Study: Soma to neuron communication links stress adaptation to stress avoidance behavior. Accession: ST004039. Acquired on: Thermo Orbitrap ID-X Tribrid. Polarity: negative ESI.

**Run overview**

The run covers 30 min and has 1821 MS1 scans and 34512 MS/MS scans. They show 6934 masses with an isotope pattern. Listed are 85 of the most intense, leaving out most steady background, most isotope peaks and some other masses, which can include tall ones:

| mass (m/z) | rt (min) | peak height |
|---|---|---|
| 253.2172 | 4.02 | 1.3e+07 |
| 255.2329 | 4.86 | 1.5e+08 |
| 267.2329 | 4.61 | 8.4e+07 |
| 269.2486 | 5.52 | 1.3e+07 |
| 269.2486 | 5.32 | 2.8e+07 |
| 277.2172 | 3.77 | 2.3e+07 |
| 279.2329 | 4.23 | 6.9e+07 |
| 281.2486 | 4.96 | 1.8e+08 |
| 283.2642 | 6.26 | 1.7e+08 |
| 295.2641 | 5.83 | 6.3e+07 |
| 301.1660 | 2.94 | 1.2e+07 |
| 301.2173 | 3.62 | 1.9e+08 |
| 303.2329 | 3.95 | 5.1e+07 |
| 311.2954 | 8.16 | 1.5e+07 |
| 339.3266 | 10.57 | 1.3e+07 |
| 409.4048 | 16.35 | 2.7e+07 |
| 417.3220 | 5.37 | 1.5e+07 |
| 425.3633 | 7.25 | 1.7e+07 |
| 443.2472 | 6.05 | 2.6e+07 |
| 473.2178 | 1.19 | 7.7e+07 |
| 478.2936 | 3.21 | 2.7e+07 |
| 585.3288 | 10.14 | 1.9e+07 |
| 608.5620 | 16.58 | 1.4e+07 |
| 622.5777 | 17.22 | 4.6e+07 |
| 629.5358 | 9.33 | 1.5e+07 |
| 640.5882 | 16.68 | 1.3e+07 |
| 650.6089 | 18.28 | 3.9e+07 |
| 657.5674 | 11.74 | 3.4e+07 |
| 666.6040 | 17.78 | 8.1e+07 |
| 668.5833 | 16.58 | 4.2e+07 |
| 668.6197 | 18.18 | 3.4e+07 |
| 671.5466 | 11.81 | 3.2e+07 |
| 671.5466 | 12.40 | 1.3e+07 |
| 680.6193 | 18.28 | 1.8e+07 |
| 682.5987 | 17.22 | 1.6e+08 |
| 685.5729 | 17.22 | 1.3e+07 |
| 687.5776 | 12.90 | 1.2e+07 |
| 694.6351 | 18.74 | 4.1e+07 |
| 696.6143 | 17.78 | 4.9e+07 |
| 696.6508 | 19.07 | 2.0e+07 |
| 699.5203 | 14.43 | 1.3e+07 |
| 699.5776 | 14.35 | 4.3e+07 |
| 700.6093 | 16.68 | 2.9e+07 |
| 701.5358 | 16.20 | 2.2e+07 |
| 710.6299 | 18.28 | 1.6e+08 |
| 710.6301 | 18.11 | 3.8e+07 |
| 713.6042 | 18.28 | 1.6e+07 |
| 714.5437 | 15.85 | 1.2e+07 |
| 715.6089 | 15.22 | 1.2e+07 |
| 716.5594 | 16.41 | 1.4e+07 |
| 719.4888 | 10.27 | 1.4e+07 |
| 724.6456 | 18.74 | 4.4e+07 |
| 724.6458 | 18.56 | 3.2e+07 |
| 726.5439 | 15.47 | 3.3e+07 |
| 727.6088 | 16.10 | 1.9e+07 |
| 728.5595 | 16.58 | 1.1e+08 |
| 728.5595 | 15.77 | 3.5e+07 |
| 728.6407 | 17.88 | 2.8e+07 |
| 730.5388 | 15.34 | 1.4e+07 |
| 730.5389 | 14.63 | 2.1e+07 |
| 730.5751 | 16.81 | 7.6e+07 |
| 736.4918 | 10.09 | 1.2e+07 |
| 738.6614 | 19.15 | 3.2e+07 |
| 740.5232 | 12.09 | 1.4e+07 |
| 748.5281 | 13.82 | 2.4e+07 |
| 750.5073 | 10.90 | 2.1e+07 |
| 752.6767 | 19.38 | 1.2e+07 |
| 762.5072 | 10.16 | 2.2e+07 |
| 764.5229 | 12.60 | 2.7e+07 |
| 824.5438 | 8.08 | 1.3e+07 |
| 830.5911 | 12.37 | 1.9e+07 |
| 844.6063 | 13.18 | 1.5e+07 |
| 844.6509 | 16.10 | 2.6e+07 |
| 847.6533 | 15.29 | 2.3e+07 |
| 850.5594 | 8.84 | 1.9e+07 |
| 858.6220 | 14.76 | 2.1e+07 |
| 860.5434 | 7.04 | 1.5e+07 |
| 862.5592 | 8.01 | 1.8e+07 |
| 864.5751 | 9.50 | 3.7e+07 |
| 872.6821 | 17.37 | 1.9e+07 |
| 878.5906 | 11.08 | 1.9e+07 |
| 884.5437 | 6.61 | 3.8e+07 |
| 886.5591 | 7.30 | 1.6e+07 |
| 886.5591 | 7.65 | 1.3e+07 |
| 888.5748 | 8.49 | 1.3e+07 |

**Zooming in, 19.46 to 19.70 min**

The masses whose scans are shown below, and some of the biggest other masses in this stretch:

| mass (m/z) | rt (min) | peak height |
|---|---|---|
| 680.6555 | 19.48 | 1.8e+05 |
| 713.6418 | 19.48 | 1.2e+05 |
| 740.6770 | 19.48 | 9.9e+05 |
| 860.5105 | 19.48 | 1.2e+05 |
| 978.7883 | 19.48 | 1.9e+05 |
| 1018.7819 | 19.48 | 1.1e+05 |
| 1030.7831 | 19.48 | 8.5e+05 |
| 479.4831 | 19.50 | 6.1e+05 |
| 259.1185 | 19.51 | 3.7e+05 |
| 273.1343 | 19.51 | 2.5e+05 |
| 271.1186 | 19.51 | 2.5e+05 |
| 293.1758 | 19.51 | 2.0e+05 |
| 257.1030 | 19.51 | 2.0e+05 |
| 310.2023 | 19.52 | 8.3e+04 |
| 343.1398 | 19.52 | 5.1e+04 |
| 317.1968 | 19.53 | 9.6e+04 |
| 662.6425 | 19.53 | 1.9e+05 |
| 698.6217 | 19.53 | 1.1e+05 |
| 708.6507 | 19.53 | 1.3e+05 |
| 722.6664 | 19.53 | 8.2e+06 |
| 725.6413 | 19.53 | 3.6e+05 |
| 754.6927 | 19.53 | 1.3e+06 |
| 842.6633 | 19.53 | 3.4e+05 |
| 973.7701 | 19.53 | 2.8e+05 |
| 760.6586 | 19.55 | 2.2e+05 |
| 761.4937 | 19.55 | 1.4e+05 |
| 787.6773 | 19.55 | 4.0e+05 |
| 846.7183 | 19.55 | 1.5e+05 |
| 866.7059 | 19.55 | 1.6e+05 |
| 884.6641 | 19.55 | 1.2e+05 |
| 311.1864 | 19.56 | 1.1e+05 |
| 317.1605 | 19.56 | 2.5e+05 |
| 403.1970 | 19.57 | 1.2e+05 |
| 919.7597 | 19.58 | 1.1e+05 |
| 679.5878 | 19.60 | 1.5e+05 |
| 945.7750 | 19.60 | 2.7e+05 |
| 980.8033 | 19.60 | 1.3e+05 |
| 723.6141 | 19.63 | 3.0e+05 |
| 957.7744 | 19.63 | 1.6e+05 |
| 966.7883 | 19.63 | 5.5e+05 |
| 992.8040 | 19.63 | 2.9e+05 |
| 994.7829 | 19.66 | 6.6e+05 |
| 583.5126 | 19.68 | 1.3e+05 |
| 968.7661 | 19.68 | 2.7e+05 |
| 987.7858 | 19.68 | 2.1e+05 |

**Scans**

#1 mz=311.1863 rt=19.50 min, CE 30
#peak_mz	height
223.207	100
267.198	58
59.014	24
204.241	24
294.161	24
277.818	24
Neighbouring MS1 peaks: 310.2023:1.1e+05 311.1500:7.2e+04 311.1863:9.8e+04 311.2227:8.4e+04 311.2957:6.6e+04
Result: Ion formula C17H27O5-; adduct and structure open. The spectrum may be mixed.

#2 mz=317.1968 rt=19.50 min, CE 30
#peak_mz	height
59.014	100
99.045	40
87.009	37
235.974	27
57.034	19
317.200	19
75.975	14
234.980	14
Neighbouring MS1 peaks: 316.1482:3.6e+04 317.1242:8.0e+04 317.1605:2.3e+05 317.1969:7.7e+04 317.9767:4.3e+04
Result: Ion formula C16H29O6-; adduct and structure open. Confidence 0.98.
Assigned peaks: 57.034 = C3H5O-; 59.014 = C2H3O2-; 87.009 = C3H3O3-; 99.045 = C5H7O2-; 317.200 = C16H29O6- (precursor)

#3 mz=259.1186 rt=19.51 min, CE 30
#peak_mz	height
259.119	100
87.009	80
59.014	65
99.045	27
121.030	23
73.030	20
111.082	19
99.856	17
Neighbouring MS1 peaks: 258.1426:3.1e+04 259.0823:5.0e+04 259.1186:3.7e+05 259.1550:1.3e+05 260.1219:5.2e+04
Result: Ion formula C12H19O6-; adduct and structure open. Confidence 1.00.
Assigned peaks: 59.014 = C2H3O2-; 73.030 = C3H5O2-; 87.009 = C3H3O3-; 99.045 = C5H7O2-; 111.082 = C7H11O-; 121.030 = C7H5O2-; 259.119 = C12H19O6- (precursor)

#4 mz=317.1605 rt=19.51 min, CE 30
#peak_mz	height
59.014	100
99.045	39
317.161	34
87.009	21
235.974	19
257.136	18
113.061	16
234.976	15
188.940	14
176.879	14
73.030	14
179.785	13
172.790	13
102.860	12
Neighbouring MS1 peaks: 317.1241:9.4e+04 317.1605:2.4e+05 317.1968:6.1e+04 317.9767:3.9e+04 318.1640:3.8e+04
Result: Ion formula C15H25O7-; adduct and structure open. This scan alone may not settle the call. Confidence 0.93.
Assigned peaks: 59.014 = C2H3O2-; 73.030 = C3H5O2-; 87.009 = C3H3O3-; 99.045 = C5H7O2-; 113.061 = C6H9O2-; 317.161 = C15H25O7- (precursor)

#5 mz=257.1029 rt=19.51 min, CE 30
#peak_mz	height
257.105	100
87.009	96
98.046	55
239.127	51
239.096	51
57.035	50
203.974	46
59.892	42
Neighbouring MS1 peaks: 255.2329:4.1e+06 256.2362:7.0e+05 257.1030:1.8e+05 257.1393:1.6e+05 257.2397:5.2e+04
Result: Tentative composition C12H17O6-. The spectrum may be mixed.

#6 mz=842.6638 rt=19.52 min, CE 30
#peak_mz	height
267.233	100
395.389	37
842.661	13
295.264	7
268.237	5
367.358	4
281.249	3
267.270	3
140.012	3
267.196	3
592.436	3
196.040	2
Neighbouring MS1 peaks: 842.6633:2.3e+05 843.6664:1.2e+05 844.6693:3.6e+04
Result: phosphatidylethanolamine; PE 17:1_26:0; C48H94NO8P; [M-H]-. Double-bond positions are not determined.
Assigned peaks: 267.233 = C17H31O2-; 295.264 = C19H35O2-; 367.358 = C24H47O2-; 395.389 = C26H51O2-; 842.661 = C48H93NO8P- (precursor)

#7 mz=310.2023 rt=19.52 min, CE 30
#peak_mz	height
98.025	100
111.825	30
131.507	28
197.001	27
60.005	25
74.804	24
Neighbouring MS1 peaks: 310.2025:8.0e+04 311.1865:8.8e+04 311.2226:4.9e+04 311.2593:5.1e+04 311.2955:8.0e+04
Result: Tentative composition C17H28NO4-. Much of the strong signal is not assigned to this ion.

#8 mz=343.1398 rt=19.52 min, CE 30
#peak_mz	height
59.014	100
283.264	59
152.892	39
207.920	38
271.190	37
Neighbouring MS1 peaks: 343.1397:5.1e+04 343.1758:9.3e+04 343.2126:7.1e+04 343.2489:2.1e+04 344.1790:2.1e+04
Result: Tentative composition C16H23O8-. This scan alone may not settle the call. Much of the strong signal is not assigned to this ion. The spectrum may be mixed.

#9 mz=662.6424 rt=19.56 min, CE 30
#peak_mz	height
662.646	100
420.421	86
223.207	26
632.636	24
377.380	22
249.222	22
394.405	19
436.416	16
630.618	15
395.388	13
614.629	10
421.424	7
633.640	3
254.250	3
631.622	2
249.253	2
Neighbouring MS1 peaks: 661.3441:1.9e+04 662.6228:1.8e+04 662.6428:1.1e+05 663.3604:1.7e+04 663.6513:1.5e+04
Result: C43H84NO3-; most likely C43H85NO3 as [M-H]-. No structure assigned. Confidence 0.96.
Assigned peaks: 223.207 = C15H27O-; 249.222 = C17H29O-; 377.380 = C26H49O-; 394.405 = C26H52NO-; 395.388 = C26H51O2-; 420.421 = C28H54NO-; 436.416 = C28H54NO2-; 630.618 = C42H80NO2- (loss of CH4O); 632.636 = C42H82NO2- (loss of CH2O); 662.646 = C43H84NO3- (precursor)

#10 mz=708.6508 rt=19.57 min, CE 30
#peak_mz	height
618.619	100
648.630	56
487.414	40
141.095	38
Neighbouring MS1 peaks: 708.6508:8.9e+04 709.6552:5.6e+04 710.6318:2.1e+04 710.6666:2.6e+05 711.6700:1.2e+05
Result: Appears at about the same time as scan 9, and the two masses fit one molecule, C43H85NO3, as [M-H]- there and [M+HCOO]- here. The ion is then C44H86NO5-.
Assigned peaks: 618.619 = C41H80NO2- (loss of C3H6O3); 648.630 = C42H82NO3- (loss of C2H4O2)

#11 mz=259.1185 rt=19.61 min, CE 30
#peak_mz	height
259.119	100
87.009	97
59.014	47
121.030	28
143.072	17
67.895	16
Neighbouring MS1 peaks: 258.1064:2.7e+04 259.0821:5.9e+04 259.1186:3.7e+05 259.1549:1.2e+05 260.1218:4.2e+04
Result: Ion formula C12H19O6-; adduct and structure open. Confidence 0.99.
Assigned peaks: 59.014 = C2H3O2-; 87.009 = C3H3O3-; 121.030 = C7H5O2-; 259.119 = C12H19O6- (precursor)

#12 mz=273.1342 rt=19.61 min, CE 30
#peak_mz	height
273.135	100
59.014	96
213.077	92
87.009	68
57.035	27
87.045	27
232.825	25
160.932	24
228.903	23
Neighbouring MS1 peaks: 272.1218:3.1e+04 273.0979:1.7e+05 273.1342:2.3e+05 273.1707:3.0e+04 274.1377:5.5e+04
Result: Ion formula C13H21O6-; adduct and structure open. Confidence 0.99.
Assigned peaks: 57.035 = C3H5O-; 59.014 = C2H3O2-; 87.009 = C3H3O3-; 87.045 = C4H7O2-; 213.077 = C10H13O5- (loss of C3H8O); 273.135 = C13H21O6- (precursor)

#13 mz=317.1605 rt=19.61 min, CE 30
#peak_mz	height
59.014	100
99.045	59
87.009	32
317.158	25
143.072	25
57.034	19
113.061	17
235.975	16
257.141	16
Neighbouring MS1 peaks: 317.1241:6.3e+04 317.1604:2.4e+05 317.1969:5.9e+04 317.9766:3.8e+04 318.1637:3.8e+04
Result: Ion formula C15H25O7-; adduct and structure open. Confidence 0.92.
Assigned peaks: 57.034 = C3H5O-; 59.014 = C2H3O2-; 87.009 = C3H3O3-; 99.045 = C5H7O2-; 113.061 = C6H9O2-; 143.072 = C7H11O3-; 317.158 = C15H25O7- (precursor)

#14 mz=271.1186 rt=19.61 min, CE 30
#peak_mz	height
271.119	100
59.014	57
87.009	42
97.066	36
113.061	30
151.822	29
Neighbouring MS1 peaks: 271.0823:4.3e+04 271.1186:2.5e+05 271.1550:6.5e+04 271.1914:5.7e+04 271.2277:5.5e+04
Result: Tentative composition C13H19O6-. Confidence 0.85.
Assigned peaks: 59.014 = C2H3O2-; 87.009 = C3H3O3-; 97.066 = C6H9O-; 113.061 = C6H9O2-; 271.119 = C13H19O6- (precursor)

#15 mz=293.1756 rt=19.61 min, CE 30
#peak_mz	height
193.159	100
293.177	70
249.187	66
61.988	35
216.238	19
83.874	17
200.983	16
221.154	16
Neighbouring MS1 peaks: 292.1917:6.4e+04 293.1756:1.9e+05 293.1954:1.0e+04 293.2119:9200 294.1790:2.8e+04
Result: Ion formula C17H25O4-; adduct and structure open. Confidence 0.99.
Assigned peaks: 193.159 = C13H21O-; 221.154 = C14H21O2- (loss of C3H4O2); 249.187 = C16H25O2- (loss of CO2); 293.177 = C17H25O4- (precursor)

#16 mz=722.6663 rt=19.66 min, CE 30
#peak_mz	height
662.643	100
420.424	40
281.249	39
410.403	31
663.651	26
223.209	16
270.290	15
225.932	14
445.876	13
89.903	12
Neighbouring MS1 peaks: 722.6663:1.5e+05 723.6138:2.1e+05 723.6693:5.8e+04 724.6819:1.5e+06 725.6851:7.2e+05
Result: Ion formula C45H88NO5-; adduct and structure open. This scan alone may not settle the call.

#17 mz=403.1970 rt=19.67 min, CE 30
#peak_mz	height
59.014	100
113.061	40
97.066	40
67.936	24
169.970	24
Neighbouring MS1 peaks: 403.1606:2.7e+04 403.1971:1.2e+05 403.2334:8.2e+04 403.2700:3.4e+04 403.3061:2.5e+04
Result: Tentative composition C19H31O9-. Confidence 0.88. The spectrum may be mixed.
Assigned peaks: 59.014 = C2H3O2-; 97.066 = C6H9O-; 113.061 = C6H9O2-

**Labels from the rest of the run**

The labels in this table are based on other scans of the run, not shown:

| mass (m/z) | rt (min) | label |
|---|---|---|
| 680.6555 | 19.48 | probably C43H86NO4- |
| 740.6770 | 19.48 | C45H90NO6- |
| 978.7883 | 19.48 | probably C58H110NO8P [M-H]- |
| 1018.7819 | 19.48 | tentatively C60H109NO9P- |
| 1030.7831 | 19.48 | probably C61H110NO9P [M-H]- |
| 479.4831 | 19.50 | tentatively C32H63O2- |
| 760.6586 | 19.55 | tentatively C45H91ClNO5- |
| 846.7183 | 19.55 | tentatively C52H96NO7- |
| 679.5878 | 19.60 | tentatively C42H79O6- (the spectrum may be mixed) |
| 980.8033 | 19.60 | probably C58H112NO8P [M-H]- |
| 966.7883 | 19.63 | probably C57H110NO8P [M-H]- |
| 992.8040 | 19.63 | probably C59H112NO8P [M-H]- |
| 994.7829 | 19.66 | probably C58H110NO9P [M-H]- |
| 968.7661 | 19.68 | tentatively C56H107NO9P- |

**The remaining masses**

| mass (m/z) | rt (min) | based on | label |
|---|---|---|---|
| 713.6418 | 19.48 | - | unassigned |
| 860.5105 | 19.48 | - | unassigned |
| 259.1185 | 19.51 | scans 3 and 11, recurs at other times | C12H19O6- (perhaps background, or a peak's tail) |
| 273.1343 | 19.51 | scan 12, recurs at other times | C13H21O6- (perhaps background, or a peak's tail) |
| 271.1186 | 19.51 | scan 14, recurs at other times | tentatively C13H19O6- (perhaps background, or a peak's tail) |
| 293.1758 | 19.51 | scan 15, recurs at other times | C17H25O4- (perhaps background, or a peak's tail) |
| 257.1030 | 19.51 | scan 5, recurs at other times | tentatively C12H17O6- (the spectrum may be mixed) (perhaps background, or a peak's tail) |
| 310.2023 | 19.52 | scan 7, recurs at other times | tentatively C17H28NO4- (the spectrum may be mixed) (perhaps background, or a peak's tail) |
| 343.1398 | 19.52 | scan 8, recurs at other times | tentatively C16H23O8- (the spectrum may be mixed) (perhaps background, or a peak's tail) |
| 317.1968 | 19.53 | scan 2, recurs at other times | C16H29O6- (perhaps background, or a peak's tail) |
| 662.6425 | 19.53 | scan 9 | probably C43H85NO3 [M-H]- |
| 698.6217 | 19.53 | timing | probably [M+Cl]- of the molecule that gives 662.6425 (C43H85NO3) |
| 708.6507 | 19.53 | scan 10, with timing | probably [M+HCOO]- of the molecule that gives 662.6425 (C43H85NO3) |
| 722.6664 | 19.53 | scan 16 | probably C45H88NO5-, which with 725.6413 fits [M+CH3COO]- of C43H85NO3 |
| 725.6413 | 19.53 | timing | probably [M+NO3]- of the molecule that gives 722.6664 (C43H85NO3) |
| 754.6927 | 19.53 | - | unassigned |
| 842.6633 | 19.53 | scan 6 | PE 17:1_26:0, C48H94NO8P [M-H]- |
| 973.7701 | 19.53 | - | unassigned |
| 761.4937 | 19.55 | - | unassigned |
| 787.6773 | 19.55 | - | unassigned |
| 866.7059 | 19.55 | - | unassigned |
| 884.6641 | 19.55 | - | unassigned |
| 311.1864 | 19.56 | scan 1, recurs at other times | probably C17H27O5- (the spectrum may be mixed) (perhaps background, or a peak's tail) |
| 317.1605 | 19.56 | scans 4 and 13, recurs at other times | probably C15H25O7- (perhaps background, or a peak's tail) |
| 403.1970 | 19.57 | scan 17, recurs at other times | tentatively C19H31O9- (the spectrum may be mixed) (perhaps background, or a peak's tail) |
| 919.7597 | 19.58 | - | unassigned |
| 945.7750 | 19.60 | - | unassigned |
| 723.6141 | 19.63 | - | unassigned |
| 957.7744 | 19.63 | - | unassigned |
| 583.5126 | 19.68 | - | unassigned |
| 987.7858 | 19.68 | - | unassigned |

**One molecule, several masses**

- At 19.53 min, 3 masses probably come from one molecule, C43H85NO3: 662.6425 [M-H]-, 708.6507 [M+HCOO]- and 698.6217 [M+Cl]-.
- At 19.53 min, 2 masses probably come from one molecule, C43H85NO3: 722.6664 [M+CH3COO]- and 725.6413 [M+NO3]-.